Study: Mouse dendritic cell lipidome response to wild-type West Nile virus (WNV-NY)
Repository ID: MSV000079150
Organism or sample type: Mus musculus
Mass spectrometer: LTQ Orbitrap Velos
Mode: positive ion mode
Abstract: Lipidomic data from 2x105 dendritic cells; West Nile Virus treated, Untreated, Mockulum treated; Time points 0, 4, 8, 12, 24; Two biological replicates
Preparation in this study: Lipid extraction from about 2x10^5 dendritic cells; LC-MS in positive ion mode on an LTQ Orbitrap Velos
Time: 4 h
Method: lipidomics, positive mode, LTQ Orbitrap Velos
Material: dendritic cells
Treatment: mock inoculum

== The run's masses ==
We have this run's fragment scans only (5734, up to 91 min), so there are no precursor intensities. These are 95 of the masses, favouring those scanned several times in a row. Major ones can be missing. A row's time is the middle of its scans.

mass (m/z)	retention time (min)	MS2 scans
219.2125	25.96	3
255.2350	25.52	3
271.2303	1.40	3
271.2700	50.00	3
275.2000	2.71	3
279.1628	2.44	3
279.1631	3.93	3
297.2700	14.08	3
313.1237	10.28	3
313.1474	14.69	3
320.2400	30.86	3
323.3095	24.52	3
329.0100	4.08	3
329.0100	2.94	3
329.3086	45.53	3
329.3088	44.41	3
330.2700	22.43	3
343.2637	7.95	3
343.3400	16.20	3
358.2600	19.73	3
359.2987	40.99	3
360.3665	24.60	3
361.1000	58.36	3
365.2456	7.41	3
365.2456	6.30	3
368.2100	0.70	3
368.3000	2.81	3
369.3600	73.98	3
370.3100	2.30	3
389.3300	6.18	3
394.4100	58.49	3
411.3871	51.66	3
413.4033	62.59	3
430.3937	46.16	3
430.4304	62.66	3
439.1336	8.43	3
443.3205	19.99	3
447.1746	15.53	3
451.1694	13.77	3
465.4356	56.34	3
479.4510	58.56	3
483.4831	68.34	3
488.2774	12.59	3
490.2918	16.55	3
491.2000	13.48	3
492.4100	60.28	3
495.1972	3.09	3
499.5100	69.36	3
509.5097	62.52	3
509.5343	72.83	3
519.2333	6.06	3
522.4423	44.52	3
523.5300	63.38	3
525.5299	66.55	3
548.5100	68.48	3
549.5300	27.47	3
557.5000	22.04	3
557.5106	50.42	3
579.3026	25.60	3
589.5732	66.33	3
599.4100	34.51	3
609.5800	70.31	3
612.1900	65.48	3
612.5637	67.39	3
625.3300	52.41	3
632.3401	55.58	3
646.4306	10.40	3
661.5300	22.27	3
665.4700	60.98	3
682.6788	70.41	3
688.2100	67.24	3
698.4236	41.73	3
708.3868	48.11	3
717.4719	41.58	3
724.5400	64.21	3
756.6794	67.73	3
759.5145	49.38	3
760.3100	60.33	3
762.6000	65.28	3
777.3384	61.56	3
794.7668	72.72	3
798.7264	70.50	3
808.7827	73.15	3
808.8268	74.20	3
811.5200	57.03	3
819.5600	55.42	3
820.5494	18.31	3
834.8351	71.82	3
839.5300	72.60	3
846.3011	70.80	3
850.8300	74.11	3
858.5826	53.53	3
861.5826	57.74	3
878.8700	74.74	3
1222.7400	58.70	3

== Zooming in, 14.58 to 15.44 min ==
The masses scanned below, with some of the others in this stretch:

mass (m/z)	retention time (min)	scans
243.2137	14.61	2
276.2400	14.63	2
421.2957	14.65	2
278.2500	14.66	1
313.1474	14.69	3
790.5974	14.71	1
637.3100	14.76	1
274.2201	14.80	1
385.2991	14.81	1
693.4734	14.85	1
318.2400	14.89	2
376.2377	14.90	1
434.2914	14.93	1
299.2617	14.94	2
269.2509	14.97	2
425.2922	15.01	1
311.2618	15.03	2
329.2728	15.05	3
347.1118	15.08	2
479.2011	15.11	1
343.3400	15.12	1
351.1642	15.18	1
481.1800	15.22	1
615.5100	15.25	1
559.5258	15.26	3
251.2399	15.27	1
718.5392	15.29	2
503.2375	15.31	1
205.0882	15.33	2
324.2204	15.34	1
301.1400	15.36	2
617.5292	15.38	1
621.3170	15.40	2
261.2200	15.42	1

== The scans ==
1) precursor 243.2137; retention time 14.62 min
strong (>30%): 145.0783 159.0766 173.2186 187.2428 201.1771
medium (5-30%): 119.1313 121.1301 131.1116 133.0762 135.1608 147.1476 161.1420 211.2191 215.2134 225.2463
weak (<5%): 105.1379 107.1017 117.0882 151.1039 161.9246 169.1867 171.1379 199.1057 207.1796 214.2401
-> Unassigned.

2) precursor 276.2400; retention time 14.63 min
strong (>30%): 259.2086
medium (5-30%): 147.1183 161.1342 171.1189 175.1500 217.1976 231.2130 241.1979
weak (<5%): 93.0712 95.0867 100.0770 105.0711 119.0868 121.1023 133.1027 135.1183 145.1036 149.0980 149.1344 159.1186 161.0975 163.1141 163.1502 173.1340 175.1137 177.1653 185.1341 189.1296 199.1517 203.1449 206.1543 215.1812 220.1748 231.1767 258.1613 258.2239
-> No confident match or formula.

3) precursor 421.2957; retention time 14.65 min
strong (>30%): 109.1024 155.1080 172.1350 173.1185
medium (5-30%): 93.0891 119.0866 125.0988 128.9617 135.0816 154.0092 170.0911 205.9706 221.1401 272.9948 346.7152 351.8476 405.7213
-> Formula candidates: C20H41N2O7+ 0.15. Small ions: 119.0866 C9H11+, 109.1024 C8H13+.

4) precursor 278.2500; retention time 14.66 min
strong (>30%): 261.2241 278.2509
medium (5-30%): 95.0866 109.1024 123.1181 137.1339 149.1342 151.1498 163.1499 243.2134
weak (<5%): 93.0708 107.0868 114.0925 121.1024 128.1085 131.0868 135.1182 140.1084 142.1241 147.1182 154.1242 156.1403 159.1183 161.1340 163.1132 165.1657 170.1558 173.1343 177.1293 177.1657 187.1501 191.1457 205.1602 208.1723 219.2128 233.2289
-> Composition C18H32NO+; not identified further.
Fragment ions:
  m/z 95.0866 C7H11+ (C11H21NO lost)
  m/z 107.0868 C8H11+ (C10H21NO lost)
  m/z 109.1024 C8H13+ (C10H19NO lost)
  m/z 121.1024 C9H13+ (C9H19NO lost)
  m/z 123.1181 C9H15+ (C9H17NO lost)
  m/z 135.1182 C10H15+ (C8H17NO lost)
  m/z 137.1339 C10H17+ (C8H15NO lost)
  m/z 149.1342 C11H17+ (C7H15NO lost)
  m/z 151.1498 C11H19+ (C7H13NO lost)
  m/z 163.1499 C12H19+ (C6H13NO lost)
  m/z 177.1657 C13H21+ (C5H11NO lost)
  m/z 191.1457 C13H19O+ (C5H13N lost)
  m/z 219.2128 C16H27+ (C2H5NO lost)
  m/z 233.2289 C17H29+ (CH3NO lost)
  m/z 243.2134 C18H27+ (H2O + NH3 lost)
  m/z 261.2241 C18H29O+ (NH3 lost)
  m/z 278.2509 precursor

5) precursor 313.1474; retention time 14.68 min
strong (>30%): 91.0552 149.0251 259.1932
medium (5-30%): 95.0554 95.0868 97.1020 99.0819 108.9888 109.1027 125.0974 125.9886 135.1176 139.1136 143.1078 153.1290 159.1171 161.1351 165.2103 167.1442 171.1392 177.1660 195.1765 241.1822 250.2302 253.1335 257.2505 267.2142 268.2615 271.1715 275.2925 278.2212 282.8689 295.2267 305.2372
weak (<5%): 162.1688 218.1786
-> Tentatively Benzyl butyl phthalate, CCCCOC(=O)c1ccccc1C(=O)OCc1ccccc1 or a related isomer (C19H20O4, [M+H]+). Class: Benzene and substituted derivatives.
Ranked candidates for C19H20O4 [M+H]+:
  Benzyl butyl phthalate, CCCCOC(=O)c1ccccc1C(=O)OCc1ccccc1 45%
  other 55%
Fragment ions:
  m/z 91.0552 C7H7+
  m/z 95.0868 C7H11+
  m/z 97.1020 C7H13+
  m/z 99.0819 C6H11O+
  m/z 109.1027 C8H13+
  m/z 125.0974 C8H13O+ (C11H8O3 lost)
  m/z 135.1176 C10H15+ (C9H6O4 lost)
  m/z 139.1136 C9H15O+ (C10H6O3 lost)
  m/z 143.1078 C8H15O2+ (C11H6O2 lost)
  m/z 149.0251 C8H5O3+ (C11H16O lost)
  m/z 161.1351 C12H17+ (C7H4O4 lost)

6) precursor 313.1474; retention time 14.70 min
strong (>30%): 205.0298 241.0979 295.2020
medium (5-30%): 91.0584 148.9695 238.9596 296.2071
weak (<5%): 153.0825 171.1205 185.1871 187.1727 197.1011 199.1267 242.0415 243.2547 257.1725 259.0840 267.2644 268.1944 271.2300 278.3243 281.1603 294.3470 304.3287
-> Composition C19H21O4+; not identified further. This scan alone may not settle the call. Some main peaks are unassigned, so the spectrum may be mixed.

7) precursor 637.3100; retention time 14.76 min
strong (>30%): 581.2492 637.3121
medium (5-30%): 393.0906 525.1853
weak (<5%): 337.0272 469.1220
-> Formula candidates: C29H49O15+ 0.47. Losses from the precursor: C4H8 to 581.2492.

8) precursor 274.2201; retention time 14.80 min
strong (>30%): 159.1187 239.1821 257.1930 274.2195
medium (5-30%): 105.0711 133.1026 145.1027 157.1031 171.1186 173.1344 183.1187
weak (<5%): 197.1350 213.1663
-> Ion formula probably C18H28NO+.
Fragment ions:
  m/z 105.0711 C8H9+ (C10H19NO lost)
  m/z 133.1026 C10H13+ (C8H15NO lost)
  m/z 145.1027 C11H13+ (C7H15NO lost)
  m/z 157.1031 C12H13+ (C6H15NO lost)
  m/z 159.1187 C12H15+ (C6H13NO lost)
  m/z 171.1186 C13H15+ (C5H13NO lost)
  m/z 173.1344 C13H17+ (C5H11NO lost)
  m/z 197.1350 C15H17+
  m/z 213.1663 C16H21+ (C2H7NO lost)
  m/z 239.1821 C18H23+ (H2O + NH3 lost)
  m/z 257.1930 C18H25O+ (NH3 lost)
  m/z 274.2195 precursor

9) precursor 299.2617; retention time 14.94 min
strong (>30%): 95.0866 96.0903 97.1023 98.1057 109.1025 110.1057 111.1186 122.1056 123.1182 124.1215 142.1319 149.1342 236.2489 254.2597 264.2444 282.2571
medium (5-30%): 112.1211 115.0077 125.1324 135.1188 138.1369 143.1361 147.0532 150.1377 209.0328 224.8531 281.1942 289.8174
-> Small ions: 111.1186 C8H15+, 97.1023 C7H13+, 95.0866 C7H11+.

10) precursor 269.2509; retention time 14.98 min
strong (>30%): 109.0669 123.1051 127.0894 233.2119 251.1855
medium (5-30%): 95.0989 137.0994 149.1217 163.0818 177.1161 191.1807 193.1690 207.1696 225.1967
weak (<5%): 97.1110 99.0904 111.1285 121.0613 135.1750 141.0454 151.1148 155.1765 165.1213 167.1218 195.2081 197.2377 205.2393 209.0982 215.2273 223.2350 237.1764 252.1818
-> Composition C17H33O2+; not identified further. This scan alone may not settle the call. Some main peaks are unassigned, so the spectrum may be mixed.

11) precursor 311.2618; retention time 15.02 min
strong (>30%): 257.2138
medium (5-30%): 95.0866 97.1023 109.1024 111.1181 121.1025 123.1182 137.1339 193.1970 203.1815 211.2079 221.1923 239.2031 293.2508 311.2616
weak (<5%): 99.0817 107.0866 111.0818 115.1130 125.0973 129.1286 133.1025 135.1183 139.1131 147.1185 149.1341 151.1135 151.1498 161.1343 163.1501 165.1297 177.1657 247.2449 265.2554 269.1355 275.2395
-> Ion formula probably C19H35O3+.
Fragment ions:
  m/z 95.0866 C7H11+
  m/z 97.1023 C7H13+
  m/z 109.1024 C8H13+
  m/z 111.1181 C8H15+
  m/z 121.1025 C9H13+ (C10H22O3 lost)
  m/z 123.1182 C9H15+ (C10H20O3 lost)
  m/z 137.1339 C10H17+ (C9H18O3 lost)
  m/z 193.1970 C14H25+ (C5H10O3 lost)
  m/z 211.2079 C14H27O+ (C5H8O2 lost)
  m/z 221.1923 C15H25O+ (C4H10O2 lost)
  m/z 239.2031 C15H27O2+ (C4H8O lost)
  m/z 257.2138 C15H29O3+ (C4H6 lost)
  m/z 275.2395 C19H31O+ (2 H2O lost)
  m/z 293.2508 C19H33O2+ (H2O lost)
  m/z 311.2616 precursor

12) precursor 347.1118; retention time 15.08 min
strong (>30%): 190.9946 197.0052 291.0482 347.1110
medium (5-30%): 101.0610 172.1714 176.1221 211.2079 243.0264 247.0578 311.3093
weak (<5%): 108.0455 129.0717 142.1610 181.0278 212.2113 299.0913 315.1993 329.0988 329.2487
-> Formula candidates: C13H19N2O9+ 0.73. If right, neutral C13H18N2O9, [M+H]+. If C13H19N2O9+: peaks explained: 291.0482 C9H11N2O9+, 247.0578 C8H11N2O7+, 243.0264 C8H7N2O7+, 197.0052 C3H5N2O8+, 190.9946 C4H3N2O7+, 101.0610 C5H9O2+. Losses from the precursor: C4H8 to 291.0482.

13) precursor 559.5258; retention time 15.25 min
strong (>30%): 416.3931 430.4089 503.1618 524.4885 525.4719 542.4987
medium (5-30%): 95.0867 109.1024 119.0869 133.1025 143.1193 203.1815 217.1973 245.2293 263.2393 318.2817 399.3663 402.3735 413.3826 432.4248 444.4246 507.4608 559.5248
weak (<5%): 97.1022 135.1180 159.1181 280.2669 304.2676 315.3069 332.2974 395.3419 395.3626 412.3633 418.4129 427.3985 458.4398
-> Ion formula probably C36H67N2O2+. This scan alone may not settle the call.
Fragment ions:
  m/z 95.0867 C7H11+
  m/z 109.1024 C8H13+
  m/z 119.0869 C9H11+
  m/z 133.1025 C10H13+
  m/z 143.1193 C7H15N2O+
  m/z 159.1181 C12H15+
  m/z 203.1815 C15H23+
  m/z 217.1973 C16H25+
  m/z 245.2293 C18H29+
  m/z 263.2393 C18H31O+
  m/z 304.2676 C20H34NO+
  m/z 315.3069 C23H39+
  m/z 318.2817 C21H36NO+
  m/z 399.3663 C28H47O+ (C8H20N2O lost)
  m/z 413.3826 C29H49O+ (C7H18N2O lost)
  m/z 416.3931 C28H50NO+ (C8H17NO lost)
  m/z 427.3985 C30H51O+ (C6H16N2O lost)
  m/z 430.4089 C29H52NO+ (C7H15NO lost)
  m/z 432.4248 C29H54NO+ (C7H13NO lost)
  m/z 444.4246 C30H54NO+ (C6H13NO lost)
  m/z 458.4398 C31H56NO+ (C5H11NO lost)
  m/z 524.4885 C36H62NO+ (H2O + NH3 lost)
  m/z 542.4987 C36H64NO2+ (NH3 lost)
  m/z 559.5248 precursor

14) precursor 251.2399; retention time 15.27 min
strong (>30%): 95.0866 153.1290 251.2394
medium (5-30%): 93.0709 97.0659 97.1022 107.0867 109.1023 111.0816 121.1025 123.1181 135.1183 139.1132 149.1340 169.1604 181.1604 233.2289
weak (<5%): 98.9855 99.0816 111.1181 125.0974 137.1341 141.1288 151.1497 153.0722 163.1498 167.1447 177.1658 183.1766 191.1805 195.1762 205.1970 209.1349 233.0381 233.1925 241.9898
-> Composition C17H31O+; not identified further.
Fragment ions:
  m/z 93.0709 C7H9+ (C10H22O lost)
  m/z 95.0866 C7H11+ (C10H20O lost)
  m/z 97.0659 C6H9O+ (C11H22 lost)
  m/z 97.1022 C7H13+ (C10H18O lost)
  m/z 107.0867 C8H11+ (C9H20O lost)
  m/z 109.1023 C8H13+ (C9H18O lost)
  m/z 111.0816 C7H11O+ (C10H20 lost)
  m/z 121.1025 C9H13+ (C8H18O lost)
  m/z 123.1181 C9H15+ (C8H16O lost)
  m/z 135.1183 C10H15+ (C7H16O lost)
  m/z 137.1341 C10H17+ (C7H14O lost)
  m/z 139.1132 C9H15O+ (C8H16 lost)
  m/z 149.1340 C11H17+ (C6H14O lost)
  m/z 151.1497 C11H19+ (C6H12O lost)
  m/z 153.1290 C10H17O+ (C7H14 lost)
  m/z 169.1604 C11H21O+ (C6H10 lost)
  m/z 181.1604 C12H21O+ (C5H10 lost)
  m/z 233.2289 C17H29+ (H2O lost)
  m/z 251.2394 precursor

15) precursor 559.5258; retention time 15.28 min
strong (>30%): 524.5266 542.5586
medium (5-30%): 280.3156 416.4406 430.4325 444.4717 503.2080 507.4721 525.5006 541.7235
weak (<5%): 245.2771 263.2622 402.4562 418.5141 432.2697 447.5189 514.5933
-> Ion formula probably C36H67N2O2+. This scan alone may not settle the call. Some main peaks are unassigned, so the spectrum may be mixed.

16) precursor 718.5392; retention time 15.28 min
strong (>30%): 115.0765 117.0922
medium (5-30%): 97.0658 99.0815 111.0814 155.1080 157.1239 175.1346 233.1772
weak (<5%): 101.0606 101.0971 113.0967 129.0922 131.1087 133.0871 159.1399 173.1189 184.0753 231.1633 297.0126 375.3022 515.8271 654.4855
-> Formula candidates: C39H77NO8P+ 0.24.

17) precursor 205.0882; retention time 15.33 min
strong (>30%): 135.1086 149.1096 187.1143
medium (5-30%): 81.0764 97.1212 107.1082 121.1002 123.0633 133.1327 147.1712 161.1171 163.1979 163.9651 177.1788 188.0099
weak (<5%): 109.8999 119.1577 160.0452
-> Composition C12H13O3+; not identified further. This scan alone may not settle the call. Some main peaks are unassigned, so the spectrum may be mixed.

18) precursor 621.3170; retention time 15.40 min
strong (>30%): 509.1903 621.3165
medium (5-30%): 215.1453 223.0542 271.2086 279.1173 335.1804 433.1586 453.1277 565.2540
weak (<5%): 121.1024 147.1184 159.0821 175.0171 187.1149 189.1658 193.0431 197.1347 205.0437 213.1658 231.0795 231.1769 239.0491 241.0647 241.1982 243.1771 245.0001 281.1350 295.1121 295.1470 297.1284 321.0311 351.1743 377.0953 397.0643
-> Ion C33H51O7P2+, likely [M+H]+ of C33H50O7P2; structure open. Class: Benzene and substituted derivatives.
Fragment ions:
  m/z 147.1184 C11H15+
  m/z 159.0821 C11H11O+
  m/z 213.1658 C16H21+
  m/z 215.1453 C15H19O+
  m/z 223.0542 C11H12O3P+
  m/z 241.1982 C18H25+
  m/z 243.1771 C17H23O+
  m/z 245.0001 C5H11O7P2+
  m/z 271.2086 C19H27O+
  m/z 279.1173 C15H20O3P+
  m/z 297.1284 C15H22O4P+
  m/z 377.0953 C15H23O7P2+
  m/z 397.0643 C17H19O7P2+
  m/z 433.1586 C19H31O7P2+ (C14H20 lost)
  m/z 453.1277 C21H27O7P2+ (C12H24 lost)
  m/z 509.1903 C25H35O7P2+ (C8H16 lost)
  m/z 565.2540 C29H43O7P2+ (C4H8 lost)
  m/z 621.3165 precursor

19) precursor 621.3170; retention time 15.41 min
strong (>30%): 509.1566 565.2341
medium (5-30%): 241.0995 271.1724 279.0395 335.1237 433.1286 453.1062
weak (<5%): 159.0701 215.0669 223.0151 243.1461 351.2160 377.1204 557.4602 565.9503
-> Composition C33H51O7P2+; not identified further. This scan alone may not settle the call. Some main peaks are unassigned, so the spectrum may be mixed.

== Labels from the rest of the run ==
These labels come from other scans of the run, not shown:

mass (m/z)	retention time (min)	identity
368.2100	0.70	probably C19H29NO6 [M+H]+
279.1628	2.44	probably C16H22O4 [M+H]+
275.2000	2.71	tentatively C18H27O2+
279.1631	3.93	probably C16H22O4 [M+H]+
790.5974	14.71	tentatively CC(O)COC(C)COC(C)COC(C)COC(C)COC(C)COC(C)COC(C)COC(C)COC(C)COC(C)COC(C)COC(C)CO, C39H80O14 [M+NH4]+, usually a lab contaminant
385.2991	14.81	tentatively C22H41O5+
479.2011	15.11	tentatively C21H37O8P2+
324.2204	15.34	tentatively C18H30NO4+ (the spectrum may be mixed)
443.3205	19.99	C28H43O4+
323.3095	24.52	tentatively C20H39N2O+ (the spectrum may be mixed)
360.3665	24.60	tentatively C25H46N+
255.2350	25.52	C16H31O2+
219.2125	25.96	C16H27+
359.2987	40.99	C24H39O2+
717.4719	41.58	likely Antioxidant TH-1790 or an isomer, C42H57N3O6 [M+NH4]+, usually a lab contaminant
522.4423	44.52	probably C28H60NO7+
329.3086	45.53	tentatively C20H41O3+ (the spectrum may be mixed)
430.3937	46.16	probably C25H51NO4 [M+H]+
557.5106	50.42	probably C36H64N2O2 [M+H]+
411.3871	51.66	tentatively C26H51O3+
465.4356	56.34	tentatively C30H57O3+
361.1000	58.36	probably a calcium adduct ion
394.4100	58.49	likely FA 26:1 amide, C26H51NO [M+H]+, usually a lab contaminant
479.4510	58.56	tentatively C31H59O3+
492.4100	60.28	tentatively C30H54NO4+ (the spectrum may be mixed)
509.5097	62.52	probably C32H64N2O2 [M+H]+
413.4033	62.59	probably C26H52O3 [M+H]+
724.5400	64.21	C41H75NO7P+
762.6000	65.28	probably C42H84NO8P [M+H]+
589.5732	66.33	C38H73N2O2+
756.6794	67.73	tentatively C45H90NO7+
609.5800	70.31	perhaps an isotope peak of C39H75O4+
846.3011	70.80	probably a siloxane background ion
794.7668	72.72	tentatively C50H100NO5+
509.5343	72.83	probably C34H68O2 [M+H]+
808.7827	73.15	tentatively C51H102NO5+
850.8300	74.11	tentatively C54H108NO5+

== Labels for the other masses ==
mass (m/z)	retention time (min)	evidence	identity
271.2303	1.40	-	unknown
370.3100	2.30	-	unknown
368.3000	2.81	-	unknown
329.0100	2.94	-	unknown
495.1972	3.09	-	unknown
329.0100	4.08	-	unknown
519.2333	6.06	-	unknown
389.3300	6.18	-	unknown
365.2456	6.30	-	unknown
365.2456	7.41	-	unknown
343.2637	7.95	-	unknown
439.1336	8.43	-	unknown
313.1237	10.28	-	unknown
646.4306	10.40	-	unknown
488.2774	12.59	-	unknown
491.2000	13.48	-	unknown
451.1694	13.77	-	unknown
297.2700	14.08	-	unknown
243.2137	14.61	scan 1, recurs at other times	unknown (perhaps background, or a peak's tail)
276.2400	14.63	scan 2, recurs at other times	unknown (perhaps background, or a peak's tail)
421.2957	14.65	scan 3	unknown
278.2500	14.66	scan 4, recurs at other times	C18H32NO+ (perhaps background, or a peak's tail)
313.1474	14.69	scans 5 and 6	tentatively Benzyl butyl phthalate or an isomer, C19H20O4 [M+H]+, usually a lab contaminant
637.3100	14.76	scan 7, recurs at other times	unknown (perhaps background, or a peak's tail)
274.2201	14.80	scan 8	tentatively C18H28NO+
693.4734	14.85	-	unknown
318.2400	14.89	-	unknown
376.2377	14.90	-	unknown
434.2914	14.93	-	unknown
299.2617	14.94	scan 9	unknown
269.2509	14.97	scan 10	probably C17H33O2+ (the spectrum may be mixed)
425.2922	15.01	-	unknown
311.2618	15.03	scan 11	tentatively C19H35O3+
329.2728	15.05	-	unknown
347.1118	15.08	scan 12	unknown
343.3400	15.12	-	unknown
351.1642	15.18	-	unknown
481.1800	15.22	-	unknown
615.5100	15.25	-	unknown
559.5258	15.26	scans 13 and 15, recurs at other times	tentatively C36H67N2O2+ (perhaps background, or a peak's tail)
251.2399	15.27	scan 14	C17H31O+
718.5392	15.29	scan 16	unknown
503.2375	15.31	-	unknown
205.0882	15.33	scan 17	probably C12H13O3+ (the spectrum may be mixed)
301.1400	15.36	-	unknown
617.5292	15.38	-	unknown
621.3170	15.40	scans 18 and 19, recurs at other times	probably C33H50O7P2 [M+H]+ (perhaps background, or a peak's tail)
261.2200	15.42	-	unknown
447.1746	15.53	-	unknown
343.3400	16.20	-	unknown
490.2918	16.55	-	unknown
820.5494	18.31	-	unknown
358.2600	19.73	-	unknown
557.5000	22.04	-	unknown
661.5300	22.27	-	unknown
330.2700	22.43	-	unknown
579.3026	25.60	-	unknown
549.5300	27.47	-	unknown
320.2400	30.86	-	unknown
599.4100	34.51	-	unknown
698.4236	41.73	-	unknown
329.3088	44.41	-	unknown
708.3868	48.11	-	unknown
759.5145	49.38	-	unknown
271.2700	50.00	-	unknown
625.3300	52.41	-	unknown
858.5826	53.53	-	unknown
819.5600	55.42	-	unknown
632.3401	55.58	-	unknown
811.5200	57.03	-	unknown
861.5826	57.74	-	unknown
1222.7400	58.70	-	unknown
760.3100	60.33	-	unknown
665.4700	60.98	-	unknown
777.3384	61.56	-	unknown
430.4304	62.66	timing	probably [M+NH4]+ of the molecule that gives 413.4033 (C26H52O3)
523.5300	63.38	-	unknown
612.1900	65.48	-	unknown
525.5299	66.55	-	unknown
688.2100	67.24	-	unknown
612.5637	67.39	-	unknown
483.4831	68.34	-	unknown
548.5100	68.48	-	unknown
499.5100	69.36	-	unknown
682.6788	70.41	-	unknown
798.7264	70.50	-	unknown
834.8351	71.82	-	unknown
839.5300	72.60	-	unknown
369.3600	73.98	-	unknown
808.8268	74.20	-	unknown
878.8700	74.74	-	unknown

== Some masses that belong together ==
- At 62.59 min, 2 masses probably come from one molecule, C26H52O3: 413.4033 [M+H]+ and 430.4304 [M+NH4]+.